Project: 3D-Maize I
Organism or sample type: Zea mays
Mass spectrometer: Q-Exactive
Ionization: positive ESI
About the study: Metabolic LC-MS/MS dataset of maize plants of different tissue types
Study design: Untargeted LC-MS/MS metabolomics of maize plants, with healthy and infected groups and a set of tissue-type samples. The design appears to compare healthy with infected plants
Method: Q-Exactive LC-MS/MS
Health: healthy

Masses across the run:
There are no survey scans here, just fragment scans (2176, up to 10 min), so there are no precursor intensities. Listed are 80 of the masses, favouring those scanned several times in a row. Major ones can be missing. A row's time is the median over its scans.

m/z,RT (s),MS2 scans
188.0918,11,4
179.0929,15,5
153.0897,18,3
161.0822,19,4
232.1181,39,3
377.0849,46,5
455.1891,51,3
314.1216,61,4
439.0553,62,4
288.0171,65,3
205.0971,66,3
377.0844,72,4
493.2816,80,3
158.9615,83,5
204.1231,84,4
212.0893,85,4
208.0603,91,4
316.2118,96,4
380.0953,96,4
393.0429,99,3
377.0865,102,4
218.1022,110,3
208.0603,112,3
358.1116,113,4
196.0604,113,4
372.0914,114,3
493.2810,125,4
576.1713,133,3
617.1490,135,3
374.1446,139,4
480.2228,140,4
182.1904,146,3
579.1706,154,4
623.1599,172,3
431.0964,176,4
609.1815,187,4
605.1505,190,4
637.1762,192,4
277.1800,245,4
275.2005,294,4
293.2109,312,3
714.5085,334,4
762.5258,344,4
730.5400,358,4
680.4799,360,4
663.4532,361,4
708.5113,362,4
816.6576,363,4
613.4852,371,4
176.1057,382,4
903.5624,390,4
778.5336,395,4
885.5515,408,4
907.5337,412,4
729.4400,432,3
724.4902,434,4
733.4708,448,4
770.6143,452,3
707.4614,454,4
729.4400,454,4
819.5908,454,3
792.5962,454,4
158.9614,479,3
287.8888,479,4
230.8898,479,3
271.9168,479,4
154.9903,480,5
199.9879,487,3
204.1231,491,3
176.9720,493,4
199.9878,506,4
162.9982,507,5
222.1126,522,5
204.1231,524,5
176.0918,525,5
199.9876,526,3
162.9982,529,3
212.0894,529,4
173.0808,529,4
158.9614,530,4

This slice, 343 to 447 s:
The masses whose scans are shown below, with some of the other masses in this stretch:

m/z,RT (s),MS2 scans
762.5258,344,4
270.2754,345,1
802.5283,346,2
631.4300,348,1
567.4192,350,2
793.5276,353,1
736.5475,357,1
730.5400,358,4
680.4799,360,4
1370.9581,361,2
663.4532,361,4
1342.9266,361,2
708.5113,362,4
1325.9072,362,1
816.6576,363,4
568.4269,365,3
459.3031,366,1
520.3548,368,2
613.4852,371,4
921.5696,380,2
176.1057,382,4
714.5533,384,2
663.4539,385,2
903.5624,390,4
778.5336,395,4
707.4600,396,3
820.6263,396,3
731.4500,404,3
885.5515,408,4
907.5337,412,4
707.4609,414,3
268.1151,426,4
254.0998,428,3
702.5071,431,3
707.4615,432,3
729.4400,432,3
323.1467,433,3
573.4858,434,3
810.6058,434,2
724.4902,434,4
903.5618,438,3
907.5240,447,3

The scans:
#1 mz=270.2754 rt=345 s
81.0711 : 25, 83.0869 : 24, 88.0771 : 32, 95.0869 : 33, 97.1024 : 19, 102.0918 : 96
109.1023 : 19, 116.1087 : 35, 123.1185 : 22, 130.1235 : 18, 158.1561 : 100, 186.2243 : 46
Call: No confident match or formula.

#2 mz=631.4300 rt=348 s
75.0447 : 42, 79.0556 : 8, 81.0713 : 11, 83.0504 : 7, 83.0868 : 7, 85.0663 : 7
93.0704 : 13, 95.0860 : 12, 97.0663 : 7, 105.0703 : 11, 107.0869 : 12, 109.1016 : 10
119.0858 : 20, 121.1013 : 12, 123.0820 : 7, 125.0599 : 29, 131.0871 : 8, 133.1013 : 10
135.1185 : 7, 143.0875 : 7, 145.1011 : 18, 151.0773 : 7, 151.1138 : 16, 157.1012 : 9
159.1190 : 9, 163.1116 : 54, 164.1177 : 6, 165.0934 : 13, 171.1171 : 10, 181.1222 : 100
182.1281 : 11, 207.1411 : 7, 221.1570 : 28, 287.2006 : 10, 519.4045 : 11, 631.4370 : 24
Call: Small ions: 171.1171 C13H15+, 157.1012 C12H13+, 145.1011 C11H13+, 133.1013 C10H13+, 125.0599 C7H9O2+, 121.1013 C9H13+, 119.0858 C9H11+, 109.1016 C8H13+, 105.0703 C8H9+, 95.0860 C7H11+, 93.0704 C7H9+, 75.0447 C3H7O2+.

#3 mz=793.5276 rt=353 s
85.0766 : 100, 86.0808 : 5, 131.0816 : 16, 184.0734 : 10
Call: Small ions: 131.0816 C5H11N2O2+, 85.0766 C4H9N2+.

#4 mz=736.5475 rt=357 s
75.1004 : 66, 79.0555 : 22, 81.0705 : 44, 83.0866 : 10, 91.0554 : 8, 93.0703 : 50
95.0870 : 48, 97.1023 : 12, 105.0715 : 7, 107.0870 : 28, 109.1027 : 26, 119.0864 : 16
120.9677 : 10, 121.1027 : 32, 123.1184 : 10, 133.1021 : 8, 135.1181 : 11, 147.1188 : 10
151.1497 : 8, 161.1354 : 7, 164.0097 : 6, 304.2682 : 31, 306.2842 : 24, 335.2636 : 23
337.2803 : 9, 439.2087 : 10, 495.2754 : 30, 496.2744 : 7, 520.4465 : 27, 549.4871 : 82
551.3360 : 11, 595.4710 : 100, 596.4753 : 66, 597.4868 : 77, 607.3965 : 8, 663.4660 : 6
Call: Tentative composition C39H79NO9P+. Another ion of the same compound would help confirm this. (p = 0.53).
Peak formulas, by exact mass:
  m/z 607.3965 C31H60O9P+
  m/z 597.4868 C32H70O7P+
  m/z 595.4710 C32H68O7P+
  m/z 551.3360 C27H52O9P+
  m/z 549.4871 C35H65O4+
  m/z 495.2754 C23H44O9P+
  m/z 439.2087 C19H36O9P+
  m/z 135.1181 C10H15+
  m/z 133.1021 C10H13+
  m/z 119.0864 C9H11+
  m/z 97.1023 C7H13+
  m/z 93.0703 C7H9+
  m/z 91.0554 C7H7+
  m/z 83.0866 C6H11+
  m/z 81.0705 C6H9+

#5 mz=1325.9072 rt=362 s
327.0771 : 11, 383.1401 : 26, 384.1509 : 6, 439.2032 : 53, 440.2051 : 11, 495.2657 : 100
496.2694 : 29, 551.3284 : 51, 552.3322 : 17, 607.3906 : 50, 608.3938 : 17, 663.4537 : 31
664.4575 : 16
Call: Tentative composition C84H127O8P2+. Another ion of the same compound would help confirm this.

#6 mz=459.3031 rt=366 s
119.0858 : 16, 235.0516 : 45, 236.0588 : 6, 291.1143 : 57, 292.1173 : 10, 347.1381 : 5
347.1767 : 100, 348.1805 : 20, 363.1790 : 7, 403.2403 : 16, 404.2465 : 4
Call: Ion C28H44O3P+, likely [M+H]+ of C28H43O3P; structure open. (p = 0.89). Class: Benzene and substituted derivatives.
Possible structures for C28H43O3P [M+H]+ (probability):
  bis(2,4-ditert-butylphenyl) hydrogen phosphite, CC(C)(C)c1ccc(OP(O)Oc2ccc(C(C)(C)C)cc2C(C)(C)C)c(C(C)(C)C)c1 (0.49)
  bis(3,5-ditert-butylphenyl) hydrogen phosphite, CC(C)(C)c1cc(OP(O)Oc2cc(C(C)(C)C)cc(C(C)(C)C)c2)cc(C(C)(C)C)c1 (0.03)
  bis(3,4-ditert-butylphenyl) hydrogen phosphite, CC(C)(C)c1ccc(OP(O)Oc2ccc(C(C)(C)C)c(C(C)(C)C)c2)cc1C(C)(C)C (0.03)
  not listed (0.45)
Peak formulas, by exact mass:
  m/z 403.2403 C24H36O3P+
  m/z 347.1767 C20H28O3P+
  m/z 291.1143 C16H20O3P+
  m/z 235.0516 C12H12O3P+
  m/z 119.0858 C9H11+

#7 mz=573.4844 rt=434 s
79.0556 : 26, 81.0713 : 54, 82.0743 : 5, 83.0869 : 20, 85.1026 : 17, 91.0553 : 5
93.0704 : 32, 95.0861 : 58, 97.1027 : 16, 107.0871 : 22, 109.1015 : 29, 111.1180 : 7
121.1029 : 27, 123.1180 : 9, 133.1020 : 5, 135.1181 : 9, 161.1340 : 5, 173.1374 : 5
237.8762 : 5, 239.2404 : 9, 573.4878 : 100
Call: Small ions: 133.1020 C10H13+, 109.1015 C8H13+, 95.0861 C7H11+, 93.0704 C7H9+.

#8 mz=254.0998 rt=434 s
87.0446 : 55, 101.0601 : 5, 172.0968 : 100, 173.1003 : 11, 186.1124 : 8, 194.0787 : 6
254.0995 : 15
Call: [M+Na]+ of C10H17NO5; best candidate, uncertain: 2-[acetyl(2-acetyloxyethyl)amino]ethyl acetate, CC(=O)OCCN(CCOC(C)=O)C(C)=O. (p = 0.65). Class: Carboxylic acids and derivatives.
Possible structures for C10H17NO5 [M+Na]+ (probability):
  2-[acetyl(2-acetyloxyethyl)amino]ethyl acetate, CC(=O)OCCN(CCOC(C)=O)C(C)=O (0.65)
  not listed (0.35)
Peak formulas, by exact mass:
  m/z 254.0995 precursor
  m/z 194.0787 C8H13NNaO3+
  m/z 186.1124 C9H16NO3+
  m/z 172.0968 C8H14NO3+
  m/z 101.0601 C5H9O2+
  m/z 87.0446 C4H7O2+

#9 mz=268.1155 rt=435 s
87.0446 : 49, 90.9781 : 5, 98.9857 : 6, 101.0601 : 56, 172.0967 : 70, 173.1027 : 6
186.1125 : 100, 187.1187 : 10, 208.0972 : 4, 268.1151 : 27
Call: Ion C11H19NNaO5+, likely [M+Na]+ of C11H19NO5; structure open. (p = 0.85). Class: Carboxylic acids and derivatives. Another ion of the same compound would help confirm this.
Peak formulas, by exact mass:
  m/z 268.1151 precursor
  m/z 208.0972 C11H14NO3+
  m/z 186.1125 C9H16NO3+
  m/z 172.0967 C8H14NO3+
  m/z 101.0601 C5H9O2+
  m/z 87.0446 C4H7O2+

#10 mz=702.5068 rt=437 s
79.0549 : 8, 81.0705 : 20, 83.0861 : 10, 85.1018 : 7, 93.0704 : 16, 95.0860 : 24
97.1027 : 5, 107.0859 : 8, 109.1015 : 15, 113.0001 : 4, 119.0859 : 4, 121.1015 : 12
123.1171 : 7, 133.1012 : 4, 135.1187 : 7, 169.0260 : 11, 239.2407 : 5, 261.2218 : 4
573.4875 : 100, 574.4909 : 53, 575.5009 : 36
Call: Tentative composition C38H73NO8P+. (p = 0.68).
Possible structures for C38H69O8P [M+NH4]+ (probability):
  CCC=CCC=CCC=CCCCCCCCC(=O)OC(COC(=O)CCCCCCCCCCCCCCC)COP(=O)(O)OC (0.13)
  not listed (0.87)
Peak formulas, by exact mass:
  m/z 573.4875 C37H65O4+
  m/z 261.2218 C18H29O+
  m/z 169.0260 C4H10O5P+
  m/z 133.1012 C10H13+
  m/z 123.1171 C9H15+
  m/z 121.1015 C9H13+
  m/z 119.0859 C9H11+
  m/z 113.0001 CH6O4P+
  m/z 109.1015 C8H13+
  m/z 107.0859 C8H11+
  m/z 95.0860 C7H11+
  m/z 93.0704 C7H9+
  m/z 85.1018 C6H13+
  m/z 83.0861 C6H11+
  m/z 81.0705 C6H9+
  m/z 79.0549 C6H7+

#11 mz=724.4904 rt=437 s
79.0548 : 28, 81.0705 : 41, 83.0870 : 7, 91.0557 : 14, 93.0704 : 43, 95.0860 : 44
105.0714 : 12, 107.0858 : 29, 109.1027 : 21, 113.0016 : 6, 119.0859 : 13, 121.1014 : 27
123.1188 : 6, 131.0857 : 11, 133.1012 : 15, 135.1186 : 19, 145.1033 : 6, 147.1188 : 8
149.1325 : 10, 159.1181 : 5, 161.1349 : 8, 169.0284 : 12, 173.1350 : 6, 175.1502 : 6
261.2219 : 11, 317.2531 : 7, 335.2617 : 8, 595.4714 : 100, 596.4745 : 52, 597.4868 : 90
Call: Tentative composition C40H71NO8P+. (p = 0.86).
Peak formulas, by exact mass:
  m/z 597.4868 C39H65O4+
  m/z 261.2219 C18H29O+
  m/z 159.1181 C12H15+
  m/z 149.1325 C11H17+
  m/z 133.1012 C10H13+
  m/z 131.0857 C10H11+
  m/z 121.1014 C9H13+
  m/z 119.0859 C9H11+
  m/z 107.0858 C8H11+
  m/z 95.0860 C7H11+
  m/z 93.0704 C7H9+
  m/z 81.0705 C6H9+
  m/z 79.0548 C6H7+

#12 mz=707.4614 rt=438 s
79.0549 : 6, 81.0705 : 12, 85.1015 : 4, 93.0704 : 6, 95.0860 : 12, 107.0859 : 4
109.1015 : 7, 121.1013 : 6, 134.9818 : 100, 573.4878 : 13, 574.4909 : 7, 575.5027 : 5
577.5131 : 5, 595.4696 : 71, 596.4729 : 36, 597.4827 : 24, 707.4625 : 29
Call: Ion C38H69NaO8P+, likely [M+Na]+ of C38H69O8P; structure open. (p = 0.73). Class: Glycerophospholipids. A better scan would help confirm this.
Possible structures for C38H69O8P [M+Na]+ (probability):
  CCC=CCC=CCC=CCCCCCCCC(=O)OC(COC(=O)CCCCCCCCCCCCCCC)COP(=O)(O)OC (0.16)
  CCC=CCC=CCC=CCCCCCCCCCC(=O)OC(COC(=O)CCCCCCCCCCCCC)COP(=O)(O)OC (0.09)
  CCCCC=CCC=CCCCCCCCC(=O)OC(COC(=O)CCCCCCCC=CCCCCCCC)COP(=O)(O)OC (0.04)
  not listed (0.71)
Peak formulas, by exact mass:
  m/z 707.4625 precursor
  m/z 134.9818 CH5NaO4P+
  m/z 121.1013 C9H13+
  m/z 109.1015 C8H13+
  m/z 107.0859 C8H11+
  m/z 95.0860 C7H11+
  m/z 93.0704 C7H9+
  m/z 85.1015 C6H13+
  m/z 81.0705 C6H9+
  m/z 79.0549 C6H7+

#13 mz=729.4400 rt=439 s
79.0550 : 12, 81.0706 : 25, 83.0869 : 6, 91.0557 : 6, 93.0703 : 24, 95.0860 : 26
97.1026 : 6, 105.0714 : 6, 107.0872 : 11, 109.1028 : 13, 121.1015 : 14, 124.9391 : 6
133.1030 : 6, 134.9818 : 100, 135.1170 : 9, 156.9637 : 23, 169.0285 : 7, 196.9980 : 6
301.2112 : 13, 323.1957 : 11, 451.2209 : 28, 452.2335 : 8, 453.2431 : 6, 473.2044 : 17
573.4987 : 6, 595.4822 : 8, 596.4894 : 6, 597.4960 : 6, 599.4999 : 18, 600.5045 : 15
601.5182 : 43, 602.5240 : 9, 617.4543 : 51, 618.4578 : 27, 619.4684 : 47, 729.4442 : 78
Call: Small ions: 135.1170 C10H15+, 121.1015 C9H13+, 95.0860 C7H11+, 93.0703 C7H9+, 81.0706 C6H9+, 79.0550 C6H7+.

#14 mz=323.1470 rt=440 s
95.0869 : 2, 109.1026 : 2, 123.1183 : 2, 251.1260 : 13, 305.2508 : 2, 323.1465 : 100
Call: Tentative composition C15H24NaO6+. (p = 0.80).
Peak formulas, by exact mass:
  m/z 323.1465 precursor
  m/z 251.1260 C12H20NaO4+

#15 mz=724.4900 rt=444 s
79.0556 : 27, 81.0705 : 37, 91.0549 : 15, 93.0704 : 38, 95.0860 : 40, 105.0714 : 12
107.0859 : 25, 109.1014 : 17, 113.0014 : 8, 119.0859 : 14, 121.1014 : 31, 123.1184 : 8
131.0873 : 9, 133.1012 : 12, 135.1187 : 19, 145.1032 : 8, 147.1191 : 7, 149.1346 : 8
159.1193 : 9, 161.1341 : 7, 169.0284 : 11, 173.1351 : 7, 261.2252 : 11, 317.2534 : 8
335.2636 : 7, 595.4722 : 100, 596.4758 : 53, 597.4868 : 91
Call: Tentative composition C40H71NO8P+. (p = 0.86).
Peak formulas, by exact mass:
  m/z 597.4868 C39H65O4+
  m/z 133.1012 C10H13+
  m/z 121.1014 C9H13+
  m/z 119.0859 C9H11+
  m/z 109.1014 C8H13+
  m/z 107.0859 C8H11+
  m/z 95.0860 C7H11+
  m/z 93.0704 C7H9+
  m/z 91.0549 C7H7+
  m/z 81.0705 C6H9+

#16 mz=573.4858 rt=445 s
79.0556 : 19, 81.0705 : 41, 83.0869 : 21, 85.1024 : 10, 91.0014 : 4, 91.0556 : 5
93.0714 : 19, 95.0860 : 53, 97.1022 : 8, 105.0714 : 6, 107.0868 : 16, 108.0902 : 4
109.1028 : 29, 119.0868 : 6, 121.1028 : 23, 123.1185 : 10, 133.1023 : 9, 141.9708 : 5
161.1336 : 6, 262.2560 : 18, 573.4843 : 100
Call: Small ions: 161.1336 C12H17+, 133.1023 C10H13+, 97.1022 C7H13+, 95.0860 C7H11+, 81.0705 C6H9+.

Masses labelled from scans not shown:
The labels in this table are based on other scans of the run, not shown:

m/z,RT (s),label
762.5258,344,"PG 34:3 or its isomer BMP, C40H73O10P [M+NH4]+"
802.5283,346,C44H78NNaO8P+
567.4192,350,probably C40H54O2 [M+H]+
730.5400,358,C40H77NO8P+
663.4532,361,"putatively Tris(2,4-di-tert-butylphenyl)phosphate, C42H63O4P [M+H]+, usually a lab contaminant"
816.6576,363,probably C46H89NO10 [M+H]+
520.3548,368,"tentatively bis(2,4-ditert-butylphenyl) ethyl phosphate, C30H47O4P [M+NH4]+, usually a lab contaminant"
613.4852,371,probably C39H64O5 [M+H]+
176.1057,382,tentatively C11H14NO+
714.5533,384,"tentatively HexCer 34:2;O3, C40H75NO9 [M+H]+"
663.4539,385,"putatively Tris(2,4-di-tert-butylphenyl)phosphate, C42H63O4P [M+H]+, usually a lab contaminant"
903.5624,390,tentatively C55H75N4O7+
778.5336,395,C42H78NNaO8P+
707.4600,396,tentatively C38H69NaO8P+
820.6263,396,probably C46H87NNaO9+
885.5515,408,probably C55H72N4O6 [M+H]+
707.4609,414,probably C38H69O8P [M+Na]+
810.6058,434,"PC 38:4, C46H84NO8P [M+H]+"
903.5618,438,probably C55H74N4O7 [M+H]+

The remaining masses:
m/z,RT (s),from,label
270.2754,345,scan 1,unassigned
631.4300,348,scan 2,unassigned
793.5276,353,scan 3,unassigned
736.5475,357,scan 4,tentatively C39H79NO9P+
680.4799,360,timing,"probably [M+NH4]+ of the molecule that gives 663.4532 (putatively Tris(2,4-di-tert-butylphenyl)phosphate), usually a lab contaminant"
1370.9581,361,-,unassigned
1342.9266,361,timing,"probably [2M+NH4]+ of the molecule that gives 663.4532 (putatively Tris(2,4-di-tert-butylphenyl)phosphate), usually a lab contaminant"
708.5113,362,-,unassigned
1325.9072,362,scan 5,tentatively C84H127O8P2+
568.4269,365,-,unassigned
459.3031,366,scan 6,probably C28H43O3P [M+H]+
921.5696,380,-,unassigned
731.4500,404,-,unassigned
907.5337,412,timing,probably [M+Na]+ of the molecule that gives 885.5515 (C55H72N4O6)
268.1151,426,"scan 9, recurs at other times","probably C11H19NO5 [M+Na]+ (perhaps background, or a peak's tail)"
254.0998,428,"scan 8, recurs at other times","tentatively 2-[acetyl(2-acetyloxyethyl)amino]ethyl acetate, C10H17NO5 [M+Na]+, usually a lab contaminant (perhaps background, or a peak's tail)"
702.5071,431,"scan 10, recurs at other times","tentatively C38H73NO8P+ (perhaps background, or a peak's tail)"
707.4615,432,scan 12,probably C38H69O8P [M+Na]+
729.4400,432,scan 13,unassigned
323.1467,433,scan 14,tentatively C15H24NaO6+
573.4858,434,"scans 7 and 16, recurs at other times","unassigned (perhaps background, or a peak's tail)"
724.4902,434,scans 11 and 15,tentatively C40H71NO8P+
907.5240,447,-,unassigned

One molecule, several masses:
- At 361 s, 3 masses probably come from one molecule, putatively Tris(2,4-di-tert-butylphenyl)phosphate (C42H63O4P), usually a lab contaminant: 663.4532 [M+H]+, 680.4799 [M+NH4]+ and 1342.9266 [2M+NH4]+.
- At 408 s, 2 masses probably come from one molecule, C55H72N4O6: 885.5515 [M+H]+ and 907.5337 [M+Na]+.